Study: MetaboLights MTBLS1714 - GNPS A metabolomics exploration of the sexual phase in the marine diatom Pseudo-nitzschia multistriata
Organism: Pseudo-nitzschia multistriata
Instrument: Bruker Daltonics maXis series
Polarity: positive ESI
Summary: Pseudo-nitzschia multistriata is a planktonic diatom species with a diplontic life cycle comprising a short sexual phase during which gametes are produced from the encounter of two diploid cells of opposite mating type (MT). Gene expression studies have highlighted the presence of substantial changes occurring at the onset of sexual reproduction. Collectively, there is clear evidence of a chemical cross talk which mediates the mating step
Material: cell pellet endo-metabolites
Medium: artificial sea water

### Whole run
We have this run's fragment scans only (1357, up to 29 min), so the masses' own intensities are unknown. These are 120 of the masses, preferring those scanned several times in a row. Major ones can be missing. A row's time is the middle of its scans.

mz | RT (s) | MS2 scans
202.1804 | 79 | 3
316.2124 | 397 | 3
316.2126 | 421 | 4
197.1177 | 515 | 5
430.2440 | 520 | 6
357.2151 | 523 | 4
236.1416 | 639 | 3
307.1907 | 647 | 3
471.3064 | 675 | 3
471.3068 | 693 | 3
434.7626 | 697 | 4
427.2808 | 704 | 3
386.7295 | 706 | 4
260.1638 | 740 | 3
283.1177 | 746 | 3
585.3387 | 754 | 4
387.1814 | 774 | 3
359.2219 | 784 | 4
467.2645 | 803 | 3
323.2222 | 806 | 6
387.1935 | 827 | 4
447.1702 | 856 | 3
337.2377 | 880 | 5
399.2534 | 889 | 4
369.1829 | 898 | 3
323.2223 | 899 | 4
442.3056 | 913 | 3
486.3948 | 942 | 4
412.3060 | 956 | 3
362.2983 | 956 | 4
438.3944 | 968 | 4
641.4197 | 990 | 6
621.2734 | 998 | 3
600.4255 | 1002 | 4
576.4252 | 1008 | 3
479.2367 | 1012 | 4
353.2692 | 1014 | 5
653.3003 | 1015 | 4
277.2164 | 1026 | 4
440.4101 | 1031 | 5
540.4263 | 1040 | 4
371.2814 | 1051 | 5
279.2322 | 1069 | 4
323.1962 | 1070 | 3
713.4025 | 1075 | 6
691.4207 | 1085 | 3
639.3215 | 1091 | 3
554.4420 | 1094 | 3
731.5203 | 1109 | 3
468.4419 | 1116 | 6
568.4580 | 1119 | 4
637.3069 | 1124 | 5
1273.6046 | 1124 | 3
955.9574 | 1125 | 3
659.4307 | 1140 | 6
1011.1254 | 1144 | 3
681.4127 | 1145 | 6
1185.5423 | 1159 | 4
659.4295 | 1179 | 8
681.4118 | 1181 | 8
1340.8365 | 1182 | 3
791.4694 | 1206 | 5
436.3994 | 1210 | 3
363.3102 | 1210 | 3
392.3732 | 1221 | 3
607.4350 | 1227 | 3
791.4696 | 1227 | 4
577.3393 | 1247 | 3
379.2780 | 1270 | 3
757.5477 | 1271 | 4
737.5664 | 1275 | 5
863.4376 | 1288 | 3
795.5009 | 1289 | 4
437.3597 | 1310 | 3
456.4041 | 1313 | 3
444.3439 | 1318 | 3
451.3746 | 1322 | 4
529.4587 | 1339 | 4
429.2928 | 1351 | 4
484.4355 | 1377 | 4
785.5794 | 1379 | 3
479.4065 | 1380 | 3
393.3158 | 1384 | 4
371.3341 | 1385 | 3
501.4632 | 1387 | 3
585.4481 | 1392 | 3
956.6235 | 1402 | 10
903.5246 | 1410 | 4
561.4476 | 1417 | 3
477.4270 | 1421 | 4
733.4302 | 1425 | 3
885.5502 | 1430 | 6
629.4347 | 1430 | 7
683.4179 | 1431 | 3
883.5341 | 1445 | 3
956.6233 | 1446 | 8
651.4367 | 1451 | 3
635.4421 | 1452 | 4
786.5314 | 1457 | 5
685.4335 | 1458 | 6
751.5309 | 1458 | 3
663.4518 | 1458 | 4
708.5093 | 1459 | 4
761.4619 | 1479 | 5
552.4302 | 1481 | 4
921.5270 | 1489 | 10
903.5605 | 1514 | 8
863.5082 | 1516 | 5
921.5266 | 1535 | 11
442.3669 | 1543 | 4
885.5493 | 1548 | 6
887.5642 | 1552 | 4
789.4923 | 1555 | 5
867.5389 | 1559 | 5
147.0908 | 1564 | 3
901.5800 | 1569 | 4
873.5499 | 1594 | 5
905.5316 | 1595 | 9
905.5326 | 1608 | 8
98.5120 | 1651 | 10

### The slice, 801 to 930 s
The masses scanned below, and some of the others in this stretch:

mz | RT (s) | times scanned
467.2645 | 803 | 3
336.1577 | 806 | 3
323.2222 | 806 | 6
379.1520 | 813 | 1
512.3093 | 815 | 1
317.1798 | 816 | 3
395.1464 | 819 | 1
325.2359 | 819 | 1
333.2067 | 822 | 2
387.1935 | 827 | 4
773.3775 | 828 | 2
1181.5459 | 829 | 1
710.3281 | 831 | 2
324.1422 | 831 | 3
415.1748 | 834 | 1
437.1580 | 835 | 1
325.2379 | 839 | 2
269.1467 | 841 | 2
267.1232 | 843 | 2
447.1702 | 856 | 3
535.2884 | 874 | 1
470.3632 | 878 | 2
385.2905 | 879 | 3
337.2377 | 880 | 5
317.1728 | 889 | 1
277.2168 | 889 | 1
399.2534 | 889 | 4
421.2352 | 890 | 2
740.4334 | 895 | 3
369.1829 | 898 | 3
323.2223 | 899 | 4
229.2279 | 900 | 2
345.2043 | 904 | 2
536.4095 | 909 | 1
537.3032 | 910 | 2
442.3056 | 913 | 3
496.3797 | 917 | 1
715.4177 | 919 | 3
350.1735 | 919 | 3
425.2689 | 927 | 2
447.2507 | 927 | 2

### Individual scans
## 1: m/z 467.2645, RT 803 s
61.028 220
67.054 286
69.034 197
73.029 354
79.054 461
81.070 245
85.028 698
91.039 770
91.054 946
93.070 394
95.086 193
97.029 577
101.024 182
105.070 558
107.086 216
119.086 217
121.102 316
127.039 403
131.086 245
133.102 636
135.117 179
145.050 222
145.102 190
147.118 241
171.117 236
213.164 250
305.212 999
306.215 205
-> Probably MGMG 16:4, C25H40O9, as [M+H-H2O]+. (p = 0.79).
Assigned peaks: m/z 61.028 C2H5O2+; m/z 67.054 C5H7+; m/z 69.034 C4H5O+; m/z 73.029 C3H5O2+; m/z 79.054 C6H7+; m/z 81.070 C6H9+; m/z 85.028 C4H5O2+; m/z 91.039 C3H7O3+; m/z 91.054 C7H7+; m/z 93.070 C7H9+; m/z 95.086 C7H11+; m/z 97.029 C5H5O2+; m/z 101.024 C4H5O3+; m/z 105.070 C8H9+; m/z 107.086 C8H11+; m/z 119.086 C9H11+; m/z 121.102 C9H13+; m/z 127.039 C6H7O3+; m/z 131.086 C10H11+; m/z 133.102 C10H13+; m/z 135.117 C10H15+; m/z 145.050 C6H9O4+; m/z 145.102 C11H13+; m/z 147.118 C11H15+; m/z 171.117 C13H15+; m/z 213.164 C16H21+; m/z 305.212 C19H29O3+

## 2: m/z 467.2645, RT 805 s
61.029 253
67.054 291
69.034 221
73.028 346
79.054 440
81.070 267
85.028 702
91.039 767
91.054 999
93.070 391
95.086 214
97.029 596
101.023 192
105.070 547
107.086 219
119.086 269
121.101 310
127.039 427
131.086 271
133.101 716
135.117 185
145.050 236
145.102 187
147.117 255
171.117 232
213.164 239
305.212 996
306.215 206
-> Probably MGMG 16:4, C25H40O9, as [M+H-H2O]+. (p = 0.79).
Assigned peaks: m/z 61.029 C2H5O2+; m/z 67.054 C5H7+; m/z 69.034 C4H5O+; m/z 73.028 C3H5O2+; m/z 79.054 C6H7+; m/z 81.070 C6H9+; m/z 85.028 C4H5O2+; m/z 91.039 C3H7O3+; m/z 91.054 C7H7+; m/z 93.070 C7H9+; m/z 95.086 C7H11+; m/z 97.029 C5H5O2+; m/z 101.023 C4H5O3+; m/z 105.070 C8H9+; m/z 107.086 C8H11+; m/z 119.086 C9H11+; m/z 121.101 C9H13+; m/z 127.039 C6H7O3+; m/z 131.086 C10H11+; m/z 133.101 C10H13+; m/z 135.117 C10H15+; m/z 145.050 C6H9O4+; m/z 145.102 C11H13+; m/z 147.117 C11H15+; m/z 171.117 C13H15+; m/z 213.164 C16H21+; m/z 305.212 C19H29O3+

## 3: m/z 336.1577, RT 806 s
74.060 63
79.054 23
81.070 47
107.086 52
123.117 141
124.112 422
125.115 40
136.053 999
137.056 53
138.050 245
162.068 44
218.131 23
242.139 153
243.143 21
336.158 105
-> Best ion formula, uncertain: C15H27ClNO5+. (p = 0.50).
Chance of each structure for C15H26ClNO5 [M+H]+: CC1(C)CC(OC(=O)CCC(=O)O)CC(C)(C)N1OCCCl (in silico): 0.15; not listed: 0.85
Assigned peaks: m/z 74.060 C3H8NO+; m/z 81.070 C6H9+; m/z 107.086 C8H11+; m/z 123.117 C9H15+; m/z 124.112 C8H14N+; m/z 136.053 C5H11ClNO+; m/z 162.068 C7H13ClNO+; m/z 242.139 C12H20NO4+; m/z 336.158 C15H27ClNO5+ (precursor)

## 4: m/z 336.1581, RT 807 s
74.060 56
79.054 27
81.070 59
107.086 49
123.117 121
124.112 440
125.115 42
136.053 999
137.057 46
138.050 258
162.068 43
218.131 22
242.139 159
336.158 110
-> Best ion formula, uncertain: C15H27ClNO5+. (p = 0.50).
Chance of each structure for C15H26ClNO5 [M+H]+: CC1(C)CC(OC(=O)CCC(=O)O)CC(C)(C)N1OCCCl (in silico): 0.15; not listed: 0.85
Assigned peaks: m/z 74.060 C3H8NO+; m/z 81.070 C6H9+; m/z 107.086 C8H11+; m/z 123.117 C9H15+; m/z 124.112 C8H14N+; m/z 136.053 C5H11ClNO+; m/z 162.068 C7H13ClNO+; m/z 242.139 C12H20NO4+; m/z 336.158 C15H27ClNO5+ (precursor)

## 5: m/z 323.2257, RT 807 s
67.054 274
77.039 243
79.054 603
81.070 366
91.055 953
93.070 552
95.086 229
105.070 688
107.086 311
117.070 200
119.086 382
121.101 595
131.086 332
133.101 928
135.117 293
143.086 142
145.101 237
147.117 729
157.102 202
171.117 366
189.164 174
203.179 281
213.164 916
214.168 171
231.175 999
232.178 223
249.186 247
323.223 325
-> By mass alone: 147.117 C11H15+, 145.101 C11H13+, 135.117 C10H15+, 133.101 C10H13+, 131.086 C10H11+, 121.101 C9H13+, 119.086 C9H11+, 117.070 C9H9+, 107.086 C8H11+, 105.070 C8H9+, 95.086 C7H11+, 93.070 C7H9+, 91.055 C7H7+, 81.070 C6H9+, 79.054 C6H7+, 77.039 C6H5+, 67.054 C5H7+. Often a marker: 91.055 (benzyl or tropylium); isomers are possible.

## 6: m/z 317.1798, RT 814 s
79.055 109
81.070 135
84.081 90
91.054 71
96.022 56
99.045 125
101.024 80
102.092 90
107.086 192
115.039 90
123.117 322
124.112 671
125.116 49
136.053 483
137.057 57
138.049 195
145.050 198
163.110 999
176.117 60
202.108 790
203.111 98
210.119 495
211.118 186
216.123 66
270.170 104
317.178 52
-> By mass alone: 124.112 C8H14N+, 123.117 C9H15+, 115.039 C5H7O3+, 107.086 C8H11+, 102.092 C5H12NO+, 101.024 C4H5O3+, 99.045 C5H7O2+, 91.054 C7H7+, 84.081 C5H10N+, 81.070 C6H9+, 79.055 C6H7+.

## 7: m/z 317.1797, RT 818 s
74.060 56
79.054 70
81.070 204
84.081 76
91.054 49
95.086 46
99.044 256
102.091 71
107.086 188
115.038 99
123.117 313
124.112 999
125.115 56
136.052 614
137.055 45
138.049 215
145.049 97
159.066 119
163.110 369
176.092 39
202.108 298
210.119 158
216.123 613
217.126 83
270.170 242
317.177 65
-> By mass alone: 124.112 C8H14N+, 123.117 C9H15+, 115.038 C5H7O3+, 107.086 C8H11+, 84.081 C5H10N+, 81.070 C6H9+, 79.054 C6H7+, 74.060 C3H8NO+.

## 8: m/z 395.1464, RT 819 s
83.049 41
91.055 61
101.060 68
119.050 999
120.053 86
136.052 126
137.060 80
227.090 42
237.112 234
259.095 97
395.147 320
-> Ion C21H24NaO6+, likely [M+Na]+ of C21H24O6; structure open. (p = 0.71).
Chance of each structure for C21H24O6 [M+Na]+: Cc1ccc(C(=O)OCC(CO)(CO)COC(=O)c2ccc(C)cc2)cc1 (in silico): 0.12; not listed: 0.88
Assigned peaks: m/z 83.049 C5H7O+; m/z 91.055 C7H7+; m/z 101.060 C5H9O2+; m/z 119.050 C8H7O+; m/z 136.052 C8H8O2+•; m/z 137.060 C8H9O2+; m/z 227.090 C9H16NaO5+; m/z 237.112 C13H17O4+; m/z 395.147 C21H24NaO6+ (precursor)

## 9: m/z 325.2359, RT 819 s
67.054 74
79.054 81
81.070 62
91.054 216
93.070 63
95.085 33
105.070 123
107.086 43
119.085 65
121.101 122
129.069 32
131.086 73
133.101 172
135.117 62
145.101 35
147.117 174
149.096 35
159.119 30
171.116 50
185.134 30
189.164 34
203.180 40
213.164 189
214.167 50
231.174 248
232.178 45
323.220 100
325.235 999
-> By mass alone: 147.117 C11H15+, 135.117 C10H15+, 133.101 C10H13+, 121.101 C9H13+, 119.085 C9H11+, 107.086 C8H11+, 105.070 C8H9+, 95.085 C7H11+, 93.070 C7H9+, 91.054 C7H7+, 81.070 C6H9+, 79.054 C6H7+, 67.054 C5H7+. Often a marker: 91.054 (benzyl or tropylium); isomers are possible. Candidate ion formulas, none certain: C19H33O4+ 0.47.

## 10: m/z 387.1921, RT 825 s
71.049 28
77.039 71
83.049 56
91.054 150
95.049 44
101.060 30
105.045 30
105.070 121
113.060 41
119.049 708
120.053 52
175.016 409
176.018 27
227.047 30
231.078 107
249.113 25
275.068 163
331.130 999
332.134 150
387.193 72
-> Best ion formula, uncertain: C21H27N2O5+. A better scan would help confirm this. (p = 0.74).
Assigned peaks: m/z 77.039 C6H5+; m/z 83.049 C5H7O+; m/z 91.054 C7H7+; m/z 95.049 C6H7O+; m/z 105.070 C8H9+; m/z 113.060 C6H9O2+; m/z 119.049 C8H7O+; m/z 275.068 C13H11N2O5+; m/z 331.130 C17H19N2O5+; m/z 387.193 C21H27N2O5+ (precursor)

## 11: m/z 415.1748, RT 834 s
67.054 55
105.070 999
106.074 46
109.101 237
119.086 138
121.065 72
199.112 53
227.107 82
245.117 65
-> Candidate ion formulas, none certain: C23H27O7+ 0.82. Assuming C23H27O7+: assigned ions: 245.117 C15H17O3+, 227.107 C15H15O2+, 199.112 C14H15O+, 121.065 C8H9O+, 119.086 C9H11+, 109.101 C8H13+, 105.070 C8H9+, 67.054 C5H7+.

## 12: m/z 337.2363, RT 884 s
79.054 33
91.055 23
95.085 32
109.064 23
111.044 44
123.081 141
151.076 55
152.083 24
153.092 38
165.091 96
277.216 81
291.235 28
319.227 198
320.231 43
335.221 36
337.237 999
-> Ion C20H33O4+, likely [M+H]+ of C20H32O4; structure open. (p = 0.97).
Assigned peaks: m/z 79.054 C6H7+; m/z 91.055 C7H7+; m/z 95.085 C7H11+; m/z 109.064 C7H9O+; m/z 111.044 C6H7O2+; m/z 123.081 C8H11O+; m/z 151.076 C9H11O2+; m/z 152.083 C9H12O2+•; m/z 153.092 C9H13O2+; m/z 165.091 C10H13O2+; m/z 277.216 C18H29O2+; m/z 319.227 C20H31O3+; m/z 337.237 C20H33O4+ (precursor)

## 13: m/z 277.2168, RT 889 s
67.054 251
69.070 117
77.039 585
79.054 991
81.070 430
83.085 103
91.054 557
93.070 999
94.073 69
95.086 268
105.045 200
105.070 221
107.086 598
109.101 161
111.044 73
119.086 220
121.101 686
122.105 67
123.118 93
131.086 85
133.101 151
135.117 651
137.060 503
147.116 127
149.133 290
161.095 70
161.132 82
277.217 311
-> Composition C18H29O2+; not identified further. (p = 1.00).
Assigned peaks: m/z 67.054 C5H7+; m/z 69.070 C5H9+; m/z 77.039 C6H5+; m/z 79.054 C6H7+; m/z 81.070 C6H9+; m/z 83.085 C6H11+; m/z 91.054 C7H7+; m/z 93.070 C7H9+; m/z 95.086 C7H11+; m/z 105.070 C8H9+; m/z 107.086 C8H11+; m/z 109.101 C8H13+; m/z 111.044 C6H7O2+; m/z 119.086 C9H11+; m/z 121.101 C9H13+; m/z 123.118 C9H15+; m/z 131.086 C10H11+; m/z 133.101 C10H13+; m/z 135.117 C10H15+; m/z 137.060 C8H9O2+; m/z 147.116 C11H15+; m/z 149.133 C11H17+; m/z 161.095 C11H13O+; m/z 161.132 C12H17+; m/z 277.217 C18H29O2+ (precursor)

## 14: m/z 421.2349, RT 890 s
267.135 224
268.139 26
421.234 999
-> Ion C25H34NaO4+, likely [M+Na]+ of C25H34O4; structure open. (p = 0.71).
Assigned peaks: m/z 267.135 C16H20NaO2+; m/z 421.234 C25H34NaO4+ (precursor)

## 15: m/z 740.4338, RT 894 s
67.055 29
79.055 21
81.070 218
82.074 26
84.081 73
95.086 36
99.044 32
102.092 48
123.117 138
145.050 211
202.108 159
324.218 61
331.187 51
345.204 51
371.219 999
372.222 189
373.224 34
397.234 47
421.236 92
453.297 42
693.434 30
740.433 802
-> By mass alone: 123.117 C9H15+, 84.081 C5H10N+, 81.070 C6H9+. Candidate ion formulas, none certain: C35H67NO13P+ 0.10.

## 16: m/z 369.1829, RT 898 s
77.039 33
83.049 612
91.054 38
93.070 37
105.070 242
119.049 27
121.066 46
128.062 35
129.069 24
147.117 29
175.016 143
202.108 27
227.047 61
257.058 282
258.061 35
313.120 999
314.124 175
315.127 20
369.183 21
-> Best ion formula, uncertain: C21H25N2O4+. A better scan would help confirm this. (p = 0.71).
Assigned peaks: m/z 83.049 C5H7O+; m/z 105.070 C8H9+; m/z 121.066 C8H9O+; m/z 313.120 C17H17N2O4+; m/z 369.183 C21H25N2O4+ (precursor)

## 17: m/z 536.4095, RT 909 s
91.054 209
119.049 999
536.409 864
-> Best ion formula, uncertain: C35H54NO3+. A better scan would help confirm this. (p = 0.78).
Assigned peaks: m/z 91.054 C7H7+; m/z 119.049 C8H7O+; m/z 536.409 C35H54NO3+ (precursor)

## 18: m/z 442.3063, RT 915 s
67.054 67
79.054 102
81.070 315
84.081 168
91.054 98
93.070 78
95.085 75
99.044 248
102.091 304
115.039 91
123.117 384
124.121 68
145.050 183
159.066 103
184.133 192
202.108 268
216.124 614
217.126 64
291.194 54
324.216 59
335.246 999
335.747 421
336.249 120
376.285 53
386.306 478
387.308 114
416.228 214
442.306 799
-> By mass alone: 123.117 C9H15+, 115.039 C5H7O3+, 99.044 C5H7O2+, 95.085 C7H11+, 93.070 C7H9+, 91.054 C7H7+, 84.081 C5H10N+, 81.070 C6H9+, 79.054 C6H7+, 67.054 C5H7+. Often a marker: 84.081 (lysine or pipecolate immonium); isomers are possible.

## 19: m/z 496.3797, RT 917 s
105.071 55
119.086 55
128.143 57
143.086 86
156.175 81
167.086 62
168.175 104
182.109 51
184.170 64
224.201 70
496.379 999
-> Best ion formula, uncertain: C32H50NO3+. A better scan would help confirm this. (p = 0.87).
Assigned peaks: m/z 119.086 C9H11+; m/z 128.143 C8H18N+; m/z 143.086 C11H11+; m/z 156.175 C10H22N+; m/z 167.086 C13H11+; m/z 168.175 C11H22N+; m/z 182.109 C14H14+•; m/z 184.170 C11H22NO+; m/z 224.201 C14H26NO+; m/z 496.379 C32H50NO3+ (precursor)

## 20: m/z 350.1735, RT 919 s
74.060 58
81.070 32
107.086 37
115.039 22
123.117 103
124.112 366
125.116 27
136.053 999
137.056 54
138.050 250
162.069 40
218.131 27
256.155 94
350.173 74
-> By mass alone: 124.112 C8H14N+, 123.117 C9H15+, 74.060 C3H8NO+.

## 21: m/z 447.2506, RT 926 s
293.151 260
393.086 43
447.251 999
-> Ion C27H36NaO4+, likely [M+Na]+ of C27H36O4; structure open. (p = 0.88). Likely class: Prenol lipids. This ion alone may not settle the call.
Assigned peaks: m/z 293.151 C18H22NaO2+; m/z 447.251 C27H36NaO4+ (precursor)

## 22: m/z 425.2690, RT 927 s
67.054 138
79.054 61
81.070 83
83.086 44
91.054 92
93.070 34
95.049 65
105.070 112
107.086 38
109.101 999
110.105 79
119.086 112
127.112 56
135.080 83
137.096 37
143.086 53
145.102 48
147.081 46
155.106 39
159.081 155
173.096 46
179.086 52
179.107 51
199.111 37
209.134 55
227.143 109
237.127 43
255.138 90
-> Appears at about the same time as scan 21, and the two masses fit one molecule, C27H36O4, as [M+Na]+ there and [M+H]+ here. [M+H]+ of C27H36O4; a weak lead is Apo-10a(2)-fucoxanthinal, CC(C=CC=O)=CC=CC=C(C)C=CC=C(C)C(=O)CC12OC1(C)CC(O)CC2(C)C or something close to it. (p = 0.51).
Chance of each structure for C27H36O4 [M+H]+: Apo-10a(2)-fucoxanthinal, CC(C=CC=O)=CC=CC=C(C)C=CC=C(C)C(=O)CC12OC1(C)CC(O)CC2(C)C: 0.40; CC(C=CC=O)=CC=CC=C(C)C=CC=C(C)C(=O)CC(=O)C1(C)CC(O)CC1(C)C (in silico): 0.05; not listed: 0.55
Assigned peaks: m/z 67.054 C5H7+; m/z 79.054 C6H7+; m/z 81.070 C6H9+; m/z 83.086 C6H11+; m/z 91.054 C7H7+; m/z 95.049 C6H7O+; m/z 105.070 C8H9+; m/z 109.101 C8H13+; m/z 119.086 C9H11+; m/z 127.112 C8H15O+; m/z 135.080 C9H11O+; m/z 143.086 C11H11+; m/z 145.102 C11H13+; m/z 147.081 C10H11O+; m/z 159.081 C11H11O+; m/z 173.096 C12H13O+; m/z 179.086 C14H11+; m/z 179.107 C11H15O2+; m/z 209.134 C16H17+; m/z 227.143 C16H19O+; m/z 237.127 C17H17O+; m/z 255.138 C17H19O2+

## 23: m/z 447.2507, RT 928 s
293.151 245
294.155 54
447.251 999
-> Elutes with scan 22, and the two masses fit one molecule, C27H36O4, as [M+H]+ there and [M+Na]+ here. The ion is then C27H36NaO4+.
Assigned peaks: m/z 293.151 C18H22NaO2+; m/z 447.251 C27H36NaO4+ (precursor)

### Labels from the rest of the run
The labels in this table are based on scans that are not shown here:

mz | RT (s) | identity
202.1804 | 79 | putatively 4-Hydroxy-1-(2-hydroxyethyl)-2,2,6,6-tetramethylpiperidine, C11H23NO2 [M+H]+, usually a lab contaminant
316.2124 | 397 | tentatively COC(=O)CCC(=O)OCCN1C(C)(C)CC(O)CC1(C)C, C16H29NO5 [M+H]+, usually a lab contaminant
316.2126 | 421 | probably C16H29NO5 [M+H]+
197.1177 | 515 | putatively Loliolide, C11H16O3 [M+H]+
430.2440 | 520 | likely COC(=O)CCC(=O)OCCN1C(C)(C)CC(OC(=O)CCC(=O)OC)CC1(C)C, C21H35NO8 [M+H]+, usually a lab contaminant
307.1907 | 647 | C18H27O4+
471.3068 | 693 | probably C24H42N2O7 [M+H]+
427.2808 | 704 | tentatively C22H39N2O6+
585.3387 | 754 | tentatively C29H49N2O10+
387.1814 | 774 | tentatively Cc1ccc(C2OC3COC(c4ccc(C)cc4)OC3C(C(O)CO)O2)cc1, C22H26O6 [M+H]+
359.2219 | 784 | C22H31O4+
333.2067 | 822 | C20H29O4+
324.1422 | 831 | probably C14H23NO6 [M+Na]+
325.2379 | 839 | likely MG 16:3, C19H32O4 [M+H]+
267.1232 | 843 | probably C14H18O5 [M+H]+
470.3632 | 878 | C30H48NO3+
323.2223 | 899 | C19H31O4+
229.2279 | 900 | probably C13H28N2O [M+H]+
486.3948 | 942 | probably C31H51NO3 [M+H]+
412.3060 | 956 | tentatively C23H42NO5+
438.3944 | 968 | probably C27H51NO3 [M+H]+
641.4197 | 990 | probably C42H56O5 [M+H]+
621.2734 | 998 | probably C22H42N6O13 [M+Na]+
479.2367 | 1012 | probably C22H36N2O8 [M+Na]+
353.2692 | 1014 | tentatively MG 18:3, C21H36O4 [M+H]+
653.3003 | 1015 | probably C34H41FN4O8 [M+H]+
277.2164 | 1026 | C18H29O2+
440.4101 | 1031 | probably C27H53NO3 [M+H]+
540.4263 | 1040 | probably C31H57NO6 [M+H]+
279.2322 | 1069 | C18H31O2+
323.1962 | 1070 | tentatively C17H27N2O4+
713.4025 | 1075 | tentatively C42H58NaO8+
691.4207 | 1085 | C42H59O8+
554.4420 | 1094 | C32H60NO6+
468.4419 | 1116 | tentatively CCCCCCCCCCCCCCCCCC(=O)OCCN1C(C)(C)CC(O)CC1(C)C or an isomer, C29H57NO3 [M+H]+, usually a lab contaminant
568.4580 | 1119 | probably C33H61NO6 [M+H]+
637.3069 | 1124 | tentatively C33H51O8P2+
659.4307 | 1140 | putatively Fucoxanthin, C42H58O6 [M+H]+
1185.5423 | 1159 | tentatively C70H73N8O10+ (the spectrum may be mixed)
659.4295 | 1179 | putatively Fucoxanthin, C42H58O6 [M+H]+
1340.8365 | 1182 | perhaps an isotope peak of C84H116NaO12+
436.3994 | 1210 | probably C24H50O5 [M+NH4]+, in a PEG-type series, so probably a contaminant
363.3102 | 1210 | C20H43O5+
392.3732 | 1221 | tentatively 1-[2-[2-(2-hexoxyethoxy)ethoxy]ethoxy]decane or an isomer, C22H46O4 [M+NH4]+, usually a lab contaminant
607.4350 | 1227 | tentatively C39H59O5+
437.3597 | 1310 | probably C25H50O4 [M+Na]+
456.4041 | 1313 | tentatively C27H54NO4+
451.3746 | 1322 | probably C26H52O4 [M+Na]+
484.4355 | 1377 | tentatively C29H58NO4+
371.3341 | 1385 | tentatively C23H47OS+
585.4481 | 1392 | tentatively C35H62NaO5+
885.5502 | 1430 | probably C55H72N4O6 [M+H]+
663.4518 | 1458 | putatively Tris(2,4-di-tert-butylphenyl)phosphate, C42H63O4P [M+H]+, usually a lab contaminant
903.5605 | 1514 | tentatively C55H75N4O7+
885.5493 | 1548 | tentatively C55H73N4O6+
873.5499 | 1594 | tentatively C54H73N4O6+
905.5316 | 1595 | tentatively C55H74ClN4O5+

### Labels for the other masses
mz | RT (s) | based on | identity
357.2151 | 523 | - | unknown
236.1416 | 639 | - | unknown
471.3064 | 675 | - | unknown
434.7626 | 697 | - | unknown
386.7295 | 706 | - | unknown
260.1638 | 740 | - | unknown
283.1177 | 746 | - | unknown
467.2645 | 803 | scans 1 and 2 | likely MGMG 16:4, C25H40O9 [M+H-H2O]+
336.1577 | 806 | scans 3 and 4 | tentatively C15H27ClNO5+
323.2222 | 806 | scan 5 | unknown
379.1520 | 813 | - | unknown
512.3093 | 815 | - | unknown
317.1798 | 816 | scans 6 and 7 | unknown
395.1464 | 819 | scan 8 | probably C21H24O6 [M+Na]+
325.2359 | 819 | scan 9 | unknown
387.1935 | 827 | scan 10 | tentatively C21H27N2O5+
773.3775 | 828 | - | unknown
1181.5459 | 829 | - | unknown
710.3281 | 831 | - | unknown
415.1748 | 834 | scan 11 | unknown
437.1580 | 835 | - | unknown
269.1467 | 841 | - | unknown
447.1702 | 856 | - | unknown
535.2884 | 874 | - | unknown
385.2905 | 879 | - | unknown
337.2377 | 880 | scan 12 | probably C20H32O4 [M+H]+
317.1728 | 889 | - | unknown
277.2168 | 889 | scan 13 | C18H29O2+
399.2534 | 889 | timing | probably [M+H]+ of the molecule that gives 421.2352 (C25H34O4)
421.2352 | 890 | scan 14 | probably C25H34O4 [M+Na]+
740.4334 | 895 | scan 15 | unknown
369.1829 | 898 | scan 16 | tentatively C21H25N2O4+
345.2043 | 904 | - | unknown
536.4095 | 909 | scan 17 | tentatively C35H54NO3+
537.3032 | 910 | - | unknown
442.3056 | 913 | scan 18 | unknown
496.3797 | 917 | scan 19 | tentatively C32H50NO3+
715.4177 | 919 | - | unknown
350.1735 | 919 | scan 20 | unknown
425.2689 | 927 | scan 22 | tentatively Apo-10a(2)-fucoxanthinal or an isomer, C27H36O4 [M+H]+
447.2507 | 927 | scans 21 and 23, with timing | probably [M+Na]+ of the molecule that gives 425.2689 (tentatively Apo-10a(2)-fucoxanthinal or an isomer)
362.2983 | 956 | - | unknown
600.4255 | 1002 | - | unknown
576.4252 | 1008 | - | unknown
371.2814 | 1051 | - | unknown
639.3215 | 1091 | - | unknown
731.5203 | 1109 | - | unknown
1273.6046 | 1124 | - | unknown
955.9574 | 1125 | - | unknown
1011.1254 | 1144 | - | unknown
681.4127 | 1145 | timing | probably [M+Na]+ of the molecule that gives 659.4307 (putatively Fucoxanthin)
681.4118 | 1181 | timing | probably [M+Na]+ of the molecule that gives 659.4295 (putatively Fucoxanthin)
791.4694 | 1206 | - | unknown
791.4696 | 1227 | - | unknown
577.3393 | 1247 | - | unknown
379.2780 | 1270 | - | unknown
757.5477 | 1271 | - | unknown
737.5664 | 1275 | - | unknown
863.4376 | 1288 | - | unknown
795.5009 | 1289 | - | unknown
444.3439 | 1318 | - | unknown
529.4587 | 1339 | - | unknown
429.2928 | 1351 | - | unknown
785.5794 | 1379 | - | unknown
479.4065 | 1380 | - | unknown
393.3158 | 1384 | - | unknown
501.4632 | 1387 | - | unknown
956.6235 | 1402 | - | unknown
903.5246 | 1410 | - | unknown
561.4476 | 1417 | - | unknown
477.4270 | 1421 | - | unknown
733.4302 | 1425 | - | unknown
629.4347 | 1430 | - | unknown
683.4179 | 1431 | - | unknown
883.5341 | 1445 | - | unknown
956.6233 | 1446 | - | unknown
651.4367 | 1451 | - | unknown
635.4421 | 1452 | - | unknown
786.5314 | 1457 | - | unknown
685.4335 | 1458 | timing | probably [M+Na]+ of the molecule that gives 663.4518 (putatively Tris(2,4-di-tert-butylphenyl)phosphate), usually a lab contaminant
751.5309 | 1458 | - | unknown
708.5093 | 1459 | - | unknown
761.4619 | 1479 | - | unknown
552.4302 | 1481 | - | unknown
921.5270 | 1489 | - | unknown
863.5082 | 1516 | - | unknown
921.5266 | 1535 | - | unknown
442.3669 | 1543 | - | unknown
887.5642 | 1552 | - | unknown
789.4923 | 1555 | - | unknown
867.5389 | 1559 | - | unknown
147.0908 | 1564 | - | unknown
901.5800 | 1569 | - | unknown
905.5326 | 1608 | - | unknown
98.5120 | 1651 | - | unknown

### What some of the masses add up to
- At 890 s, 2 masses probably come from one molecule, C25H34O4: 421.2352 [M+Na]+ and 399.2534 [M+H]+.
- At 927 s, 2 masses probably come from one molecule, tentatively Apo-10a(2)-fucoxanthinal or an isomer (C27H36O4): 425.2689 [M+H]+ and 447.2507 [M+Na]+.
- At 1140 s, 2 masses probably come from one molecule, putatively Fucoxanthin (C42H58O6): 659.4307 [M+H]+ and 681.4127 [M+Na]+.
- At 1179 s, 2 masses probably come from one molecule, putatively Fucoxanthin (C42H58O6): 659.4295 [M+H]+ and 681.4118 [M+Na]+.
- At 1458 s, 2 masses probably come from one molecule, putatively Tris(2,4-di-tert-butylphenyl)phosphate (C42H63O4P), usually a lab contaminant: 663.4518 [M+H]+ and 685.4335 [M+Na]+.